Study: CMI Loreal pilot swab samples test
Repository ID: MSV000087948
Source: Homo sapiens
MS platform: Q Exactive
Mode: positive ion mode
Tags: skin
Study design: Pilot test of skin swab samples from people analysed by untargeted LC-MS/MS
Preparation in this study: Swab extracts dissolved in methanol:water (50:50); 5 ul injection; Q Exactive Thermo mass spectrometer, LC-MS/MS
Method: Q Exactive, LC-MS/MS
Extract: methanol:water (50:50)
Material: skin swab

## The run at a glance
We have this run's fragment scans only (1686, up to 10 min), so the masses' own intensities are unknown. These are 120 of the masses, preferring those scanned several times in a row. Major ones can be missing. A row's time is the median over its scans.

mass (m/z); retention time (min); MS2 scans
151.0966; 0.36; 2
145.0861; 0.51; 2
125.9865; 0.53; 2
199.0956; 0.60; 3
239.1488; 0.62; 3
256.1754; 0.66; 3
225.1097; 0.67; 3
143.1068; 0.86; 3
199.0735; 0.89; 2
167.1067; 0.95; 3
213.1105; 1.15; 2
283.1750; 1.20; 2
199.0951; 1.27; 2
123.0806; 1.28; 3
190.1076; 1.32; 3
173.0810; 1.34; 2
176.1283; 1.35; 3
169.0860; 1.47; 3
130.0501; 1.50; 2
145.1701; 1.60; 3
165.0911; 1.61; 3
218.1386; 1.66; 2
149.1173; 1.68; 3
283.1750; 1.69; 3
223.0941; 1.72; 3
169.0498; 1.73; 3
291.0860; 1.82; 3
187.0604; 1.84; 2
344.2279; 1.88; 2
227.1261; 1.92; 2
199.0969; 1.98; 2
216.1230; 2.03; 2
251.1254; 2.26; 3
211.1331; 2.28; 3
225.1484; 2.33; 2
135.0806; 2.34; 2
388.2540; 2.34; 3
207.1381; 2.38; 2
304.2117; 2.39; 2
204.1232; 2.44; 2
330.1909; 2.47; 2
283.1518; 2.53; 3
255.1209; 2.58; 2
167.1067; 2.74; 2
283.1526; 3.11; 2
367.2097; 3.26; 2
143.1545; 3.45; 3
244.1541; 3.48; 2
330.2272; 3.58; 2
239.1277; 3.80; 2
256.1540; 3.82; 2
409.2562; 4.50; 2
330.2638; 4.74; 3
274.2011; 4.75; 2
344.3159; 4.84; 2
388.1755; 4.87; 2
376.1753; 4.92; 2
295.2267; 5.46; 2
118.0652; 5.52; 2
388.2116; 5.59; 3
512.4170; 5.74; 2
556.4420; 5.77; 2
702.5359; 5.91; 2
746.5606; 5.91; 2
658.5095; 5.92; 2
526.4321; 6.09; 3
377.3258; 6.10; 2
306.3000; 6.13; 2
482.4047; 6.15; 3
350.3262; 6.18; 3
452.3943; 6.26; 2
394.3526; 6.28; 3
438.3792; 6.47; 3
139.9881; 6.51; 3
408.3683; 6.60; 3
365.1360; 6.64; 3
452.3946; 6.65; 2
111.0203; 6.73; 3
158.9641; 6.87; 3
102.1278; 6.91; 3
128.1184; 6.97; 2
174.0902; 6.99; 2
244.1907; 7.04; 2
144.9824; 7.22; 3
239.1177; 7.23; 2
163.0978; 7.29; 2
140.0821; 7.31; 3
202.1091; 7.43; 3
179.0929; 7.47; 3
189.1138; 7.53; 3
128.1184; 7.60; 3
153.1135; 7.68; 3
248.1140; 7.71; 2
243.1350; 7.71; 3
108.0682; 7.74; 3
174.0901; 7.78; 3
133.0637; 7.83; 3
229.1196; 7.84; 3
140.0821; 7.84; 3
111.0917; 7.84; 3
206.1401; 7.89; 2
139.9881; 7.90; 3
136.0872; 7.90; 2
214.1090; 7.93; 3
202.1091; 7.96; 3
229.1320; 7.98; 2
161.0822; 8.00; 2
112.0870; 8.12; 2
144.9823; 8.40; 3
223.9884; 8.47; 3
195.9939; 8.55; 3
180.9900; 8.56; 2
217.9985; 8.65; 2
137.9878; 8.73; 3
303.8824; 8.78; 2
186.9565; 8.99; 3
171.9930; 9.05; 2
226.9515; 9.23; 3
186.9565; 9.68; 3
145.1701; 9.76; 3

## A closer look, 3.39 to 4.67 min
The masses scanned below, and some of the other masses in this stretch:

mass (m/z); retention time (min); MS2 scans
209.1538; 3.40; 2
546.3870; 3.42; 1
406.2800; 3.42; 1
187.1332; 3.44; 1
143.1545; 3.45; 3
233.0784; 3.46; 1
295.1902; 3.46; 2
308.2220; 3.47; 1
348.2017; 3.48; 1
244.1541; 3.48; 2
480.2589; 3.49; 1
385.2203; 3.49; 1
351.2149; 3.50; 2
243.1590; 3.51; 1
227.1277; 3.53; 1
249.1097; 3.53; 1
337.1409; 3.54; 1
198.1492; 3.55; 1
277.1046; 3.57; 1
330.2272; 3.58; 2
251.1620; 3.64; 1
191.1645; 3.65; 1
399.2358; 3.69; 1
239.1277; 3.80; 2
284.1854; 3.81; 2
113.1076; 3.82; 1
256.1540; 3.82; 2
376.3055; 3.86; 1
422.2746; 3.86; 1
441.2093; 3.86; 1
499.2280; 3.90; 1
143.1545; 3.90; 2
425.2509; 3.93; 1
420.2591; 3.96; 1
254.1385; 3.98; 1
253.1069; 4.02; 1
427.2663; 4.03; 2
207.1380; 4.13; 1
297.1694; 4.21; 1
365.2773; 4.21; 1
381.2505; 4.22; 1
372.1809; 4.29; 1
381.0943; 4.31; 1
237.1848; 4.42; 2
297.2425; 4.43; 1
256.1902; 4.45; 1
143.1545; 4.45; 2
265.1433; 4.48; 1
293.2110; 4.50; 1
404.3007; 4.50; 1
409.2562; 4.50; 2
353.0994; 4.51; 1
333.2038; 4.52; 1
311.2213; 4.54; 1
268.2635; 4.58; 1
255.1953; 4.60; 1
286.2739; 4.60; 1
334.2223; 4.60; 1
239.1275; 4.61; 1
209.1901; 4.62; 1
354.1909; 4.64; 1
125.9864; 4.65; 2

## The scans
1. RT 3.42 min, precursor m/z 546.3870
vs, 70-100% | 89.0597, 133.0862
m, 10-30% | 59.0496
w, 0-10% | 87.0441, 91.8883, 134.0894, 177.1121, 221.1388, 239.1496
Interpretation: Ion C25H56NO11+, likely [M+NH4]+ of C25H52O11; structure open.
Assigned peaks:
  59.0496: C3H7O+
  87.0441: C4H7O2+
  89.0597: C4H9O2+
  133.0862: C6H13O3+
  177.1121: C8H17O4+
  221.1388: C10H21O5+
  239.1496: C10H23O6+
Possible structures for C25H52O11 [M+NH4]+ (probability):
  CC(CO)OCC(C)OCC(C)OCC(C)OCC(C)OCCOCCOCCOCCOCCO (in silico) 0.11
  CC(O)COC(C)COC(C)COC(C)COC(C)COCCOCCOCCOCCOCCO (in silico) 0.05
  none of these 0.84

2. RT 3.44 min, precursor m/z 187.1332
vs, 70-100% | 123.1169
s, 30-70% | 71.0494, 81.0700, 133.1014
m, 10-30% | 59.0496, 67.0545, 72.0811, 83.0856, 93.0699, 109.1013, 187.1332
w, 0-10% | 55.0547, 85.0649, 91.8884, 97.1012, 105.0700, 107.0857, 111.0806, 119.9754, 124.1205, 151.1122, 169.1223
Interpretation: Ion C10H19O3+, likely [M+H]+ of C10H18O3; structure open.
Assigned peaks:
  55.0547: C4H7+ (loss of C6H12O3)
  59.0496: C3H7O+ (loss of C7H12O2)
  67.0545: C5H7+ (loss of C5H12O3)
  71.0494: C4H7O+ (loss of C6H12O2)
  81.0700: C6H9+ (loss of C4H10O3)
  83.0856: C6H11+ (loss of C4H8O3)
  85.0649: C5H9O+ (loss of C5H10O2)
  93.0699: C7H9+
  97.1012: C7H13+ (loss of C3H6O3)
  105.0700: C8H9+
  107.0857: C8H11+
  109.1013: C8H13+ (loss of C2H6O3)
  111.0806: C7H11O+ (loss of C3H8O2)
  123.1169: C9H15+ (loss of CH2O2 + H2O)
  133.1014: C10H13+ (loss of 3 H2O)
  151.1122: C10H15O+ (loss of 2 H2O)
  169.1223: C10H17O2+ (loss of H2O)
  187.1332: C10H19O3+ (precursor)

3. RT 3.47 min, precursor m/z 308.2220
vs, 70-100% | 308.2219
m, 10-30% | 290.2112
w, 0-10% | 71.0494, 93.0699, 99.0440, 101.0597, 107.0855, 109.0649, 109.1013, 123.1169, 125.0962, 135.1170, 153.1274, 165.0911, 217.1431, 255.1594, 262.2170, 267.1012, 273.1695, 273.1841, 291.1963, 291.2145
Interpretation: Composition C18H30NO3+; not identified further.
Assigned peaks:
  71.0494: C4H7O+
  93.0699: C7H9+
  99.0440: C5H7O2+
  101.0597: C5H9O2+
  107.0855: C8H11+
  109.0649: C7H9O+ (loss of C11H21NO2)
  109.1013: C8H13+ (loss of C10H17NO3)
  125.0962: C8H13O+ (loss of C10H17NO2)
  135.1170: C10H15+ (loss of C8H15NO3)
  165.0911: C10H13O2+ (loss of C8H17NO)
  262.2170: C17H28NO+ (loss of CH2O2)
  273.1841: C18H25O2+ (loss of H2O + NH3)
  290.2112: C18H28NO2+ (loss of H2O)
  308.2219: C18H30NO3+ (precursor)

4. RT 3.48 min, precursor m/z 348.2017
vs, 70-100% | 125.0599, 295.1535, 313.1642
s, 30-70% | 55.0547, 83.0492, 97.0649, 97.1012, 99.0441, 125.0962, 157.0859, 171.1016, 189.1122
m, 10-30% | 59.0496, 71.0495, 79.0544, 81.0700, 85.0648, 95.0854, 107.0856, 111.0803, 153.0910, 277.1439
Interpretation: Ion C16H30NO7+, likely [M+NH4]+ of C16H26O7; structure open.
Assigned peaks:
  55.0547: C4H7+
  59.0496: C3H7O+
  71.0495: C4H7O+
  79.0544: C6H7+
  81.0700: C6H9+
  83.0492: C5H7O+
  85.0648: C5H9O+
  95.0854: C7H11+
  97.0649: C6H9O+
  97.1012: C7H13+
  99.0441: C5H7O2+
  107.0856: C8H11+
  111.0803: C7H11O+
  125.0599: C7H9O2+
  125.0962: C8H13O+
  153.0910: C9H13O2+ (loss of C7H17NO5)
  157.0859: C8H13O3+ (loss of C8H17NO4)
  171.1016: C9H15O3+ (loss of C7H15NO4)
  189.1122: C9H17O4+ (loss of C7H13NO3)
  277.1439: C16H21O4+
  295.1535: C16H23O5+ (loss of 2 H2O + NH3)
  313.1642: C16H25O6+ (loss of H2O + NH3)
Possible structures for C16H26O7 [M+NH4]+ (probability):
  O=C(O)CCCCCCCC(=O)OC(=O)CCCCCC(=O)O (in silico) 0.11
  none of these 0.89

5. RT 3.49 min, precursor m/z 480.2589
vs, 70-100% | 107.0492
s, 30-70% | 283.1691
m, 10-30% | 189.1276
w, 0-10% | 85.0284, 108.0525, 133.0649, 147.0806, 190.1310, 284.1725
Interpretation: Putatively 2-[1,7-bis(4-hydroxyphenyl)heptan-3-yloxy]-6-(hydroxymethyl)oxane-3,4,5-triol (C25H34O8, [M+NH4]+): OCC1OC(OC(CCCCc2ccc(O)cc2)CCc2ccc(O)cc2)C(O)C(O)C1O Regioisomers cannot be ruled out by MS2.
Assigned peaks:
  85.0284: C4H5O2+
  107.0492: C7H7O+
  133.0649: C9H9O+
  147.0806: C10H11O+
  189.1276: C13H17O+
  283.1691: C19H23O2+ (loss of C6H15NO6)

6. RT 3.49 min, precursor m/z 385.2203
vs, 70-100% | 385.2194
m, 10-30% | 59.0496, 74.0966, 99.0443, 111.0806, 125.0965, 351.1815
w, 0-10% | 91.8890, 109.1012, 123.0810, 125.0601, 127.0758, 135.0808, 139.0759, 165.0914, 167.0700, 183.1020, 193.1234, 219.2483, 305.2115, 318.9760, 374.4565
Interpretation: Fragments with one fitting formula: 165.0914 C10H13O2+, 139.0759 C8H11O2+, 135.0808 C9H11O+, 127.0758 C7H11O2+, 125.0965 C8H13O+, 125.0601 C7H9O2+, 123.0810 C8H11O+, 111.0806 C7H11O+, 109.1012 C8H13+, 99.0443 C5H7O2+, 74.0966 C4H12N+, 59.0496 C3H7O+.

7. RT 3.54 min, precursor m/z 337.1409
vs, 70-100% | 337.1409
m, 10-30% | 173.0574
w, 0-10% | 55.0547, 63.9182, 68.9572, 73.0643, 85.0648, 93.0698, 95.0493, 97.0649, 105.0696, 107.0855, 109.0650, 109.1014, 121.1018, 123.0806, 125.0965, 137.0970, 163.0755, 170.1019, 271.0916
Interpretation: Ion formula probably C19H22NaO4+.
Assigned peaks:
  55.0547: C4H7+
  73.0643: C4H9O+
  85.0648: C5H9O+
  93.0698: C7H9+
  95.0493: C6H7O+
  97.0649: C6H9O+
  105.0696: C8H9+
  107.0855: C8H11+
  109.0650: C7H9O+
  109.1014: C8H13+
  121.1018: C9H13+
  123.0806: C8H11O+
  125.0965: C8H13O+
  137.0970: C9H13O+
  163.0755: C10H11O2+ (loss of C9H11NaO2)
  173.0574: C9H10NaO2+ (loss of C10H12O2)
  337.1409: C19H22NaO4+ (precursor)

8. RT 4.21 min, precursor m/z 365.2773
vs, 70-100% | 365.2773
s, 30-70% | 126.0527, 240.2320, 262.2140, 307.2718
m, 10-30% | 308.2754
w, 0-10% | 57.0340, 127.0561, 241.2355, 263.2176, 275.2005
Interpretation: Lauramidopropyl betaine, CCCCCCCCCCCC(=O)NCCC[N+](C)(C)CC(=O)[O-] or a close isomer (C19H38N2O3, [M+Na]+).
Assigned peaks:
  57.0340: C3H5O+
  126.0527: C4H9NNaO2+
  240.2320: C15H30NO+ (loss of C4H8NNaO2)
  262.2140: C15H29NNaO+ (loss of C4H9NO2)
  307.2718: C17H36N2NaO+ (loss of C2H2O2)
  365.2773: C19H38N2NaO3+ (precursor)

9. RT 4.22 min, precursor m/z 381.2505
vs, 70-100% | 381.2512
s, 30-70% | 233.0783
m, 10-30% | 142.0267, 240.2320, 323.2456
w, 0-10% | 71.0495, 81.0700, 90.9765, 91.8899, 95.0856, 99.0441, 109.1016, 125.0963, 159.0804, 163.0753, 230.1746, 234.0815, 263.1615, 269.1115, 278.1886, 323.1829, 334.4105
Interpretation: Appears at about the same time as scan 8, and the two masses fit one molecule, C19H38N2O3, as [M+Na]+ there and [M+K]+ here. Going by this scan only: Neutral losses: C2H8NO4P to 240.2320. Fragments with one fitting formula: 125.0963 C8H13O+, 109.1016 C8H13+, 99.0441 C5H7O2+, 95.0856 C7H11+, 81.0700 C6H9+, 71.0495 C4H7O+.

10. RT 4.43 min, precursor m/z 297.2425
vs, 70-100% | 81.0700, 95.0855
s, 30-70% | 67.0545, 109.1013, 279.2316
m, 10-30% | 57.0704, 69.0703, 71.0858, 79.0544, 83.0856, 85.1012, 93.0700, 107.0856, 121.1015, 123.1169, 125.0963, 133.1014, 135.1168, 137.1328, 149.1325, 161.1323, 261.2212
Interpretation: A weak lead: FA 18:1;O2, C18H34O4, [M+H-H2O]+.
Assigned peaks:
  57.0704: C4H9+
  67.0545: C5H7+
  69.0703: C5H9+
  71.0858: C5H11+
  79.0544: C6H7+
  81.0700: C6H9+
  83.0856: C6H11+
  85.1012: C6H13+
  93.0700: C7H9+
  95.0855: C7H11+
  107.0856: C8H11+ (loss of C10H22O3)
  109.1013: C8H13+ (loss of C10H20O3)
  121.1015: C9H13+ (loss of C9H20O3)
  123.1169: C9H15+ (loss of C9H18O3)
  125.0963: C8H13O+ (loss of C10H20O2)
  133.1014: C10H13+
  135.1168: C10H15+ (loss of C8H18O3)
  137.1328: C10H17+ (loss of C8H16O3)
  149.1325: C11H17+ (loss of C7H16O3)
  161.1323: C12H17+
  261.2212: C18H29O+ (loss of 2 H2O)
  279.2316: C18H31O2+ (loss of H2O)

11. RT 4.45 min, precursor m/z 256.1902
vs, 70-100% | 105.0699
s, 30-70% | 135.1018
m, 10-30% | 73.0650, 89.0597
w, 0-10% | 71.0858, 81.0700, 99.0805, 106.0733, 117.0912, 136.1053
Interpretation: Ion C14H26NO3+, likely [M+NH4]+ of C14H22O3; structure open. Likely class: Benzene and substituted derivatives.
Assigned peaks:
  73.0650: C4H9O+ (loss of C10H17NO2)
  105.0699: C8H9+
  117.0912: C6H13O2+ (loss of C8H13NO)
  135.1018: C6H15O3+ (loss of C8H11N)
Possible structures for C14H22O3 [M+NH4]+ (probability):
  CCOCCOCCOC(C)c1ccccc1 (in silico) 0.15
  none of these 0.85

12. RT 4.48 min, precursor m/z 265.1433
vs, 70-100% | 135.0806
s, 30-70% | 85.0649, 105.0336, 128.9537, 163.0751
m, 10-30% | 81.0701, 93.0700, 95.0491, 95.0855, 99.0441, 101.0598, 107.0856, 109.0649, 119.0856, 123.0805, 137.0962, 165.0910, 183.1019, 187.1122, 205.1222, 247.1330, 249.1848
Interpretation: Composition C15H21O4+; not identified further.
Assigned peaks:
  81.0701: C6H9+ (loss of C9H12O4)
  85.0649: C5H9O+ (loss of C10H12O3)
  93.0700: C7H9+ (loss of C8H12O4)
  95.0491: C6H7O+ (loss of C9H14O3)
  95.0855: C7H11+ (loss of C8H10O4)
  99.0441: C5H7O2+ (loss of C10H14O2)
  101.0598: C5H9O2+ (loss of C10H12O2)
  105.0336: C7H5O+ (loss of C8H16O3)
  107.0856: C8H11+ (loss of C7H10O4)
  109.0649: C7H9O+ (loss of C8H12O3)
  119.0856: C9H11+ (loss of C6H10O4)
  123.0805: C8H11O+ (loss of C7H10O3)
  135.0806: C9H11O+ (loss of C6H10O3)
  137.0962: C9H13O+ (loss of C6H8O3)
  163.0751: C10H11O2+ (loss of C5H10O2)
  165.0910: C10H13O2+ (loss of C5H8O2)
  183.1019: C10H15O3+ (loss of C5H6O)
  187.1122: C13H15O+ (loss of C2H6O3)
  205.1222: C13H17O2+ (loss of C2H4O2)
  247.1330: C15H19O3+ (loss of H2O)

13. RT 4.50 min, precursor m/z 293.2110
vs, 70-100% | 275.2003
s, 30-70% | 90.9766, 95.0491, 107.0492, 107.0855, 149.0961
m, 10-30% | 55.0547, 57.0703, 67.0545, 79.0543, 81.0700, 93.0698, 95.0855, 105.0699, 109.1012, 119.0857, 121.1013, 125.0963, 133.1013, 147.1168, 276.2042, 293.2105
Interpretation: Composition C18H29O3+; not identified further.
Assigned peaks:
  55.0547: C4H7+
  57.0703: C4H9+
  67.0545: C5H7+
  79.0543: C6H7+
  81.0700: C6H9+
  93.0698: C7H9+
  95.0491: C6H7O+ (loss of C12H22O2)
  95.0855: C7H11+ (loss of C11H18O3)
  105.0699: C8H9+ (loss of C10H20O3)
  107.0492: C7H7O+ (loss of C11H22O2)
  107.0855: C8H11+ (loss of C10H18O3)
  109.1012: C8H13+ (loss of C10H16O3)
  119.0857: C9H11+ (loss of C9H18O3)
  121.1013: C9H13+ (loss of C9H16O3)
  125.0963: C8H13O+ (loss of C10H16O2)
  133.1013: C10H13+ (loss of C8H16O3)
  147.1168: C11H15+ (loss of C7H14O3)
  149.0961: C10H13O+ (loss of C8H16O2)
  275.2003: C18H27O2+ (loss of H2O)
  293.2105: C18H29O3+ (precursor)

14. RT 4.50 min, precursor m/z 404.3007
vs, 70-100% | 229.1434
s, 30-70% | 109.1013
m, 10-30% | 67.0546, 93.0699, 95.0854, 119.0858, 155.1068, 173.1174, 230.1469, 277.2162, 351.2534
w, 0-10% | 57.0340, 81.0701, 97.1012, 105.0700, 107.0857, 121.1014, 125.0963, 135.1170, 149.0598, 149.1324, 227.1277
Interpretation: Ion C21H42NO6+, likely [M+NH4]+ of C21H38O6; structure open.
Assigned peaks:
  57.0340: C3H5O+
  67.0546: C5H7+
  81.0701: C6H9+
  93.0699: C7H9+
  95.0854: C7H11+
  97.1012: C7H13+
  105.0700: C8H9+
  107.0857: C8H11+
  109.1013: C8H13+
  119.0858: C9H11+
  121.1014: C9H13+
  125.0963: C8H13O+
  135.1170: C10H15+
  149.0598: C9H9O2+
  149.1324: C11H17+
  155.1068: C9H15O2+
  173.1174: C9H17O3+
  229.1434: C12H21O4+ (loss of C9H21NO2)
  277.2162: C18H29O2+
  351.2534: C21H35O4+ (loss of 2 H2O + NH3)

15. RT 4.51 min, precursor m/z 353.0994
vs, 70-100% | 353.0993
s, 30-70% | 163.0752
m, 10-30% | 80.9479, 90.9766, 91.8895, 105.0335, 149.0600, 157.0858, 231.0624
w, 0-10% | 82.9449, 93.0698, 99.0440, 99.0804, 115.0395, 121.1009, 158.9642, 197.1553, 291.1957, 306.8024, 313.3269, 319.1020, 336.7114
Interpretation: Ion C18H18NaO6+, likely [M+Na]+ of C18H18O6; structure open. This scan alone may not settle the call.
Assigned peaks:
  93.0698: C7H9+
  99.0440: C5H7O2+
  99.0804: C6H11O+
  105.0335: C7H5O+
  115.0395: C5H7O3+
  121.1009: C9H13+
  149.0600: C9H9O2+
  157.0858: C8H13O3+ (loss of C10H5NaO3)
  163.0752: C10H11O2+ (loss of C8H7NaO4)
  231.0624: C11H12NaO4+ (loss of C7H6O2)
  353.0993: C18H18NaO6+ (precursor)

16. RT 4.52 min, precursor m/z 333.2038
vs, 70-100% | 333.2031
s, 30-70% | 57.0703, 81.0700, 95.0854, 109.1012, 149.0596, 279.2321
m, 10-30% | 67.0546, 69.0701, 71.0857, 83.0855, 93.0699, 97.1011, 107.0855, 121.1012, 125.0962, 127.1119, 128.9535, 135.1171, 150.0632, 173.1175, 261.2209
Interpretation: Ion formula probably C18H30NaO4+.
Assigned peaks:
  57.0703: C4H9+
  67.0546: C5H7+
  69.0701: C5H9+
  71.0857: C5H11+
  81.0700: C6H9+
  83.0855: C6H11+
  93.0699: C7H9+
  95.0854: C7H11+
  97.1011: C7H13+
  107.0855: C8H11+
  109.1012: C8H13+
  121.1012: C9H13+
  125.0962: C8H13O+
  127.1119: C8H15O+
  135.1171: C10H15+ (loss of C8H15NaO4)
  149.0596: C9H9O2+
  173.1175: C9H17O3+ (loss of C9H13NaO)
  333.2031: C18H30NaO4+ (precursor)

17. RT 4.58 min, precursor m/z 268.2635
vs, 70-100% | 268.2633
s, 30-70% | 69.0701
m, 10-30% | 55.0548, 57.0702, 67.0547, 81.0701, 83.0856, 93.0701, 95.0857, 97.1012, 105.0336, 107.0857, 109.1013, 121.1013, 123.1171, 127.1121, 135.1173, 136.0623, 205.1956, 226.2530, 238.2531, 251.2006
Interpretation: Composition C17H34NO+; not identified further.
Assigned peaks:
  55.0548: C4H7+
  57.0702: C4H9+
  67.0547: C5H7+
  69.0701: C5H9+ (loss of C12H25NO)
  81.0701: C6H9+ (loss of C11H25NO)
  83.0856: C6H11+ (loss of C11H23NO)
  93.0701: C7H9+
  95.0857: C7H11+ (loss of C10H23NO)
  97.1012: C7H13+ (loss of C10H21NO)
  107.0857: C8H11+
  109.1013: C8H13+ (loss of C9H21NO)
  121.1013: C9H13+
  123.1171: C9H15+ (loss of C8H19NO)
  127.1121: C8H15O+ (loss of C9H19N)
  135.1173: C10H15+
  205.1956: C15H25+
  226.2530: C15H32N+ (loss of C2H2O)
  238.2531: C16H32N+ (loss of CH2O)
  268.2633: C17H34NO+ (precursor)

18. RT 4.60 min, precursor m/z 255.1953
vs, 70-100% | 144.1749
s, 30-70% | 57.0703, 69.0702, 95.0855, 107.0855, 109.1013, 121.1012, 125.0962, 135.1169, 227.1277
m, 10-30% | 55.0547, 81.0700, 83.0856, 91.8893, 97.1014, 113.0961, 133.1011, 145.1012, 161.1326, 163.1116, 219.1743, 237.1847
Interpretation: Composition C15H27O3+; not identified further.
Assigned peaks:
  55.0547: C4H7+
  57.0703: C4H9+ (loss of C11H18O3)
  69.0702: C5H9+ (loss of C10H18O3)
  81.0700: C6H9+ (loss of C9H18O3)
  83.0856: C6H11+ (loss of C9H16O3)
  95.0855: C7H11+ (loss of C8H16O3)
  97.1014: C7H13+ (loss of C8H14O3)
  107.0855: C8H11+ (loss of C7H16O3)
  109.1013: C8H13+ (loss of C7H14O3)
  113.0961: C7H13O+ (loss of C8H14O2)
  121.1012: C9H13+ (loss of C6H14O3)
  125.0962: C8H13O+ (loss of C7H14O2)
  133.1011: C10H13+
  135.1169: C10H15+ (loss of C5H12O3)
  161.1326: C12H17+
  219.1743: C15H23O+ (loss of 2 H2O)
  237.1847: C15H25O2+ (loss of H2O)

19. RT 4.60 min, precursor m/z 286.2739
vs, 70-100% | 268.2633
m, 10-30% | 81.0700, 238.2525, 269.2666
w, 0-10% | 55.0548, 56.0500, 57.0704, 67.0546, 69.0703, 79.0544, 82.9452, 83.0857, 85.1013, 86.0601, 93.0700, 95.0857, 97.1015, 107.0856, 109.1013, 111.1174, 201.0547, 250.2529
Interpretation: Ion C17H36NO2+, likely [M+H]+ of C17H35NO2; structure open. Likely class: Organooxygen compounds.
Assigned peaks:
  56.0500: C3H6N+
  57.0704: C4H9+
  67.0546: C5H7+
  69.0703: C5H9+
  81.0700: C6H9+
  83.0857: C6H11+
  93.0700: C7H9+
  95.0857: C7H11+
  97.1015: C7H13+ (loss of C10H23NO2)
  109.1013: C8H13+
  238.2525: C16H32N+ (loss of CH4O2)
  250.2529: C17H32N+ (loss of 2 H2O)
  268.2633: C17H34NO+ (loss of H2O)

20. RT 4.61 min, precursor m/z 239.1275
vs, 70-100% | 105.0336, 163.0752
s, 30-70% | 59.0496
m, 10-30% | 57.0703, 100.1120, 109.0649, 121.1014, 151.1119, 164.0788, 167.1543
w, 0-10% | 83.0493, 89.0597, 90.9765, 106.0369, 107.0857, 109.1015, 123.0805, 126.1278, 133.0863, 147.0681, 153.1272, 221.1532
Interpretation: Ion C13H19O4+, likely [M+H]+ of C13H18O4; structure open.
Assigned peaks:
  57.0703: C4H9+ (loss of C9H10O4)
  59.0496: C3H7O+ (loss of C10H12O3)
  83.0493: C5H7O+ (loss of C8H12O3)
  89.0597: C4H9O2+ (loss of C9H10O2)
  105.0336: C7H5O+ (loss of C6H14O3)
  107.0857: C8H11+ (loss of C5H8O4)
  109.0649: C7H9O+ (loss of C6H10O3)
  109.1015: C8H13+ (loss of C5H6O4)
  121.1014: C9H13+ (loss of C4H6O4)
  123.0805: C8H11O+ (loss of C5H8O3)
  133.0863: C6H13O3+ (loss of C7H6O)
  151.1119: C10H15O+ (loss of C3H4O3)
  153.1272: C10H17O+ (loss of C3H2O3)
  163.0752: C10H11O2+ (loss of C3H8O2)
Possible structures for C13H18O4 [M+H]+ (probability):
  1-(1-hydroxypropan-2-yloxy)propan-2-yl benzoate, CC(CO)OCC(C)OC(=O)c1ccccc1 0.05
  3-(3-hydroxypropoxy)propyl benzoate, O=C(OCCCOCCCO)c1ccccc1 0.04
  1-(2-hydroxypropoxy)propan-2-yl benzoate, CC(O)COCC(C)OC(=O)c1ccccc1 0.03
  none of these 0.88

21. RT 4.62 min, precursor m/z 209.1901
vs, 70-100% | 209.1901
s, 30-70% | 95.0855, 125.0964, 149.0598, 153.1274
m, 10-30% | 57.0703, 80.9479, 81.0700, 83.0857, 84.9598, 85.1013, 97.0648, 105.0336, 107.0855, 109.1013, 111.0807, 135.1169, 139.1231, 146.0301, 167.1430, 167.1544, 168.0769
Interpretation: Composition C14H25O+; not identified further.
Assigned peaks:
  57.0703: C4H9+ (loss of C10H16O)
  81.0700: C6H9+ (loss of C8H16O)
  83.0857: C6H11+ (loss of C8H14O)
  85.1013: C6H13+ (loss of C8H12O)
  95.0855: C7H11+ (loss of C7H14O)
  97.0648: C6H9O+ (loss of C8H16)
  107.0855: C8H11+ (loss of C6H14O)
  109.1013: C8H13+ (loss of C6H12O)
  111.0807: C7H11O+ (loss of C7H14)
  125.0964: C8H13O+ (loss of C6H12)
  135.1169: C10H15+ (loss of C4H10O)
  153.1274: C10H17O+ (loss of C4H8)
  167.1430: C11H19O+ (loss of C3H6)
  209.1901: C14H25O+ (precursor)

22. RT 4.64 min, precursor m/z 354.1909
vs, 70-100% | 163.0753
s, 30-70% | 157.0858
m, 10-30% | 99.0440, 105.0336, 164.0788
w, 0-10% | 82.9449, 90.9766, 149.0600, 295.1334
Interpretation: Ion C18H28NO6+, likely [M+NH4]+ of C18H24O6; structure open.
Assigned peaks:
  99.0440: C5H7O2+
  105.0336: C7H5O+
  157.0858: C8H13O3+ (loss of C10H15NO3)
  163.0753: C10H11O2+ (loss of C8H17NO4)

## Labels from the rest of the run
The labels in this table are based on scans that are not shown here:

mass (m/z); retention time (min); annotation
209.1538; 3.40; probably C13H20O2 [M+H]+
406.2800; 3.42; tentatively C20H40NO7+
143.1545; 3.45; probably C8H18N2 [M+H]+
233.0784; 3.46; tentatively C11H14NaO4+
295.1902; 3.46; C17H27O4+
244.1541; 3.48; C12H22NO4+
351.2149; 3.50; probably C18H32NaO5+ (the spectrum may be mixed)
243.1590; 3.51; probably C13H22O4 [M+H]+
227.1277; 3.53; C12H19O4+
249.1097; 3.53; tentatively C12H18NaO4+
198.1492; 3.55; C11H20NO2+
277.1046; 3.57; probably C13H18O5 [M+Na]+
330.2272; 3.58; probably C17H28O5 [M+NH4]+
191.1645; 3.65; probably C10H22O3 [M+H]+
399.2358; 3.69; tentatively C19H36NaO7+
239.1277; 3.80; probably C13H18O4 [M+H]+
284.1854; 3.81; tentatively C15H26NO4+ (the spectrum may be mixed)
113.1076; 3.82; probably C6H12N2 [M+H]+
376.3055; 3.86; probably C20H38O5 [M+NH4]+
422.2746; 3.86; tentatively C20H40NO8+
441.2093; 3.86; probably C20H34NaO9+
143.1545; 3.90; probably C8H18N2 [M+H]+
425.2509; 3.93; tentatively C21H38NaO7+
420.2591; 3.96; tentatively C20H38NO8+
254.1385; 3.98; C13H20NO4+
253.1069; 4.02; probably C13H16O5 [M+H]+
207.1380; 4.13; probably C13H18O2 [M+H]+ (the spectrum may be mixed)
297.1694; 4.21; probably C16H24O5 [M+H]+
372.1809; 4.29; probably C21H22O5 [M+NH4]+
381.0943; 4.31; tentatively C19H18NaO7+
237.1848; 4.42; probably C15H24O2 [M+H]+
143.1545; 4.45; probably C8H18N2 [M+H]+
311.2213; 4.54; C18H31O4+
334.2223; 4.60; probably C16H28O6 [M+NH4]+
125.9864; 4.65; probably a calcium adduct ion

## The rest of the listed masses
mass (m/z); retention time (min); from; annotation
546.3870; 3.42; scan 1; probably C25H52O11 [M+NH4]+
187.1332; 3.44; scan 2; probably C10H18O3 [M+H]+
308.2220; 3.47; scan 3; C18H30NO3+
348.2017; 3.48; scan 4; probably C16H26O7 [M+NH4]+
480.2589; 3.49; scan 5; putatively 2-[1,7-bis(4-hydroxyphenyl)heptan-3-yloxy]-6-(hydroxymethyl)oxane-3,4,5-triol or an isomer, C25H34O8 [M+NH4]+
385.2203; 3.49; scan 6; unlabelled
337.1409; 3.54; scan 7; tentatively C19H22NaO4+
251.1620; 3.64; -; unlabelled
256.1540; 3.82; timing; probably [M+NH4]+ of the molecule that gives 239.1277 (C13H18O4)
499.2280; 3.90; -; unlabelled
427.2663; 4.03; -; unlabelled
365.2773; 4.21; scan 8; Lauramidopropyl betaine or an isomer, C19H38N2O3 [M+Na]+, usually a lab contaminant
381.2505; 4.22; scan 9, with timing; probably [M+K]+ of the molecule that gives 365.2773 (Lauramidopropyl betaine or an isomer), usually a lab contaminant
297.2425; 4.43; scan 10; tentatively FA 18:1;O2, C18H34O4 [M+H-H2O]+
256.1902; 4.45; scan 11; probably C14H22O3 [M+NH4]+
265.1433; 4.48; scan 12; C15H21O4+
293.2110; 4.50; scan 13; C18H29O3+
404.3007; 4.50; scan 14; probably C21H38O6 [M+NH4]+
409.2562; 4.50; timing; probably [M+Na]+ of the molecule that gives 404.3007 (C21H38O6)
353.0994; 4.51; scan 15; probably C18H18O6 [M+Na]+
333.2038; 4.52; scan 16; tentatively C18H30NaO4+
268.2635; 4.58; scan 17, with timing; probably [M+H-H2O]+ of the molecule that gives 286.2739 (C17H35NO2)
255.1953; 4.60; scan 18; C15H27O3+
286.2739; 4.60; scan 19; probably C17H35NO2 [M+H]+
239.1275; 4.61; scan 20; probably C13H18O4 [M+H]+
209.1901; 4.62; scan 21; C14H25O+
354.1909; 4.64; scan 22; probably C18H24O6 [M+NH4]+

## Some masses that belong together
- At 3.80 min, 2 masses probably come from one molecule, C13H18O4: 239.1277 [M+H]+ and 256.1540 [M+NH4]+.
- At 4.21 min, 2 masses probably come from one molecule, Lauramidopropyl betaine or an isomer (C19H38N2O3), usually a lab contaminant: 365.2773 [M+Na]+ and 381.2505 [M+K]+.
- At 4.50 min, 2 masses probably come from one molecule, C21H38O6: 404.3007 [M+NH4]+ and 409.2562 [M+Na]+.
- At 4.60 min, 2 masses probably come from one molecule, C17H35NO2: 286.2739 [M+H]+ and 268.2635 [M+H-H2O]+.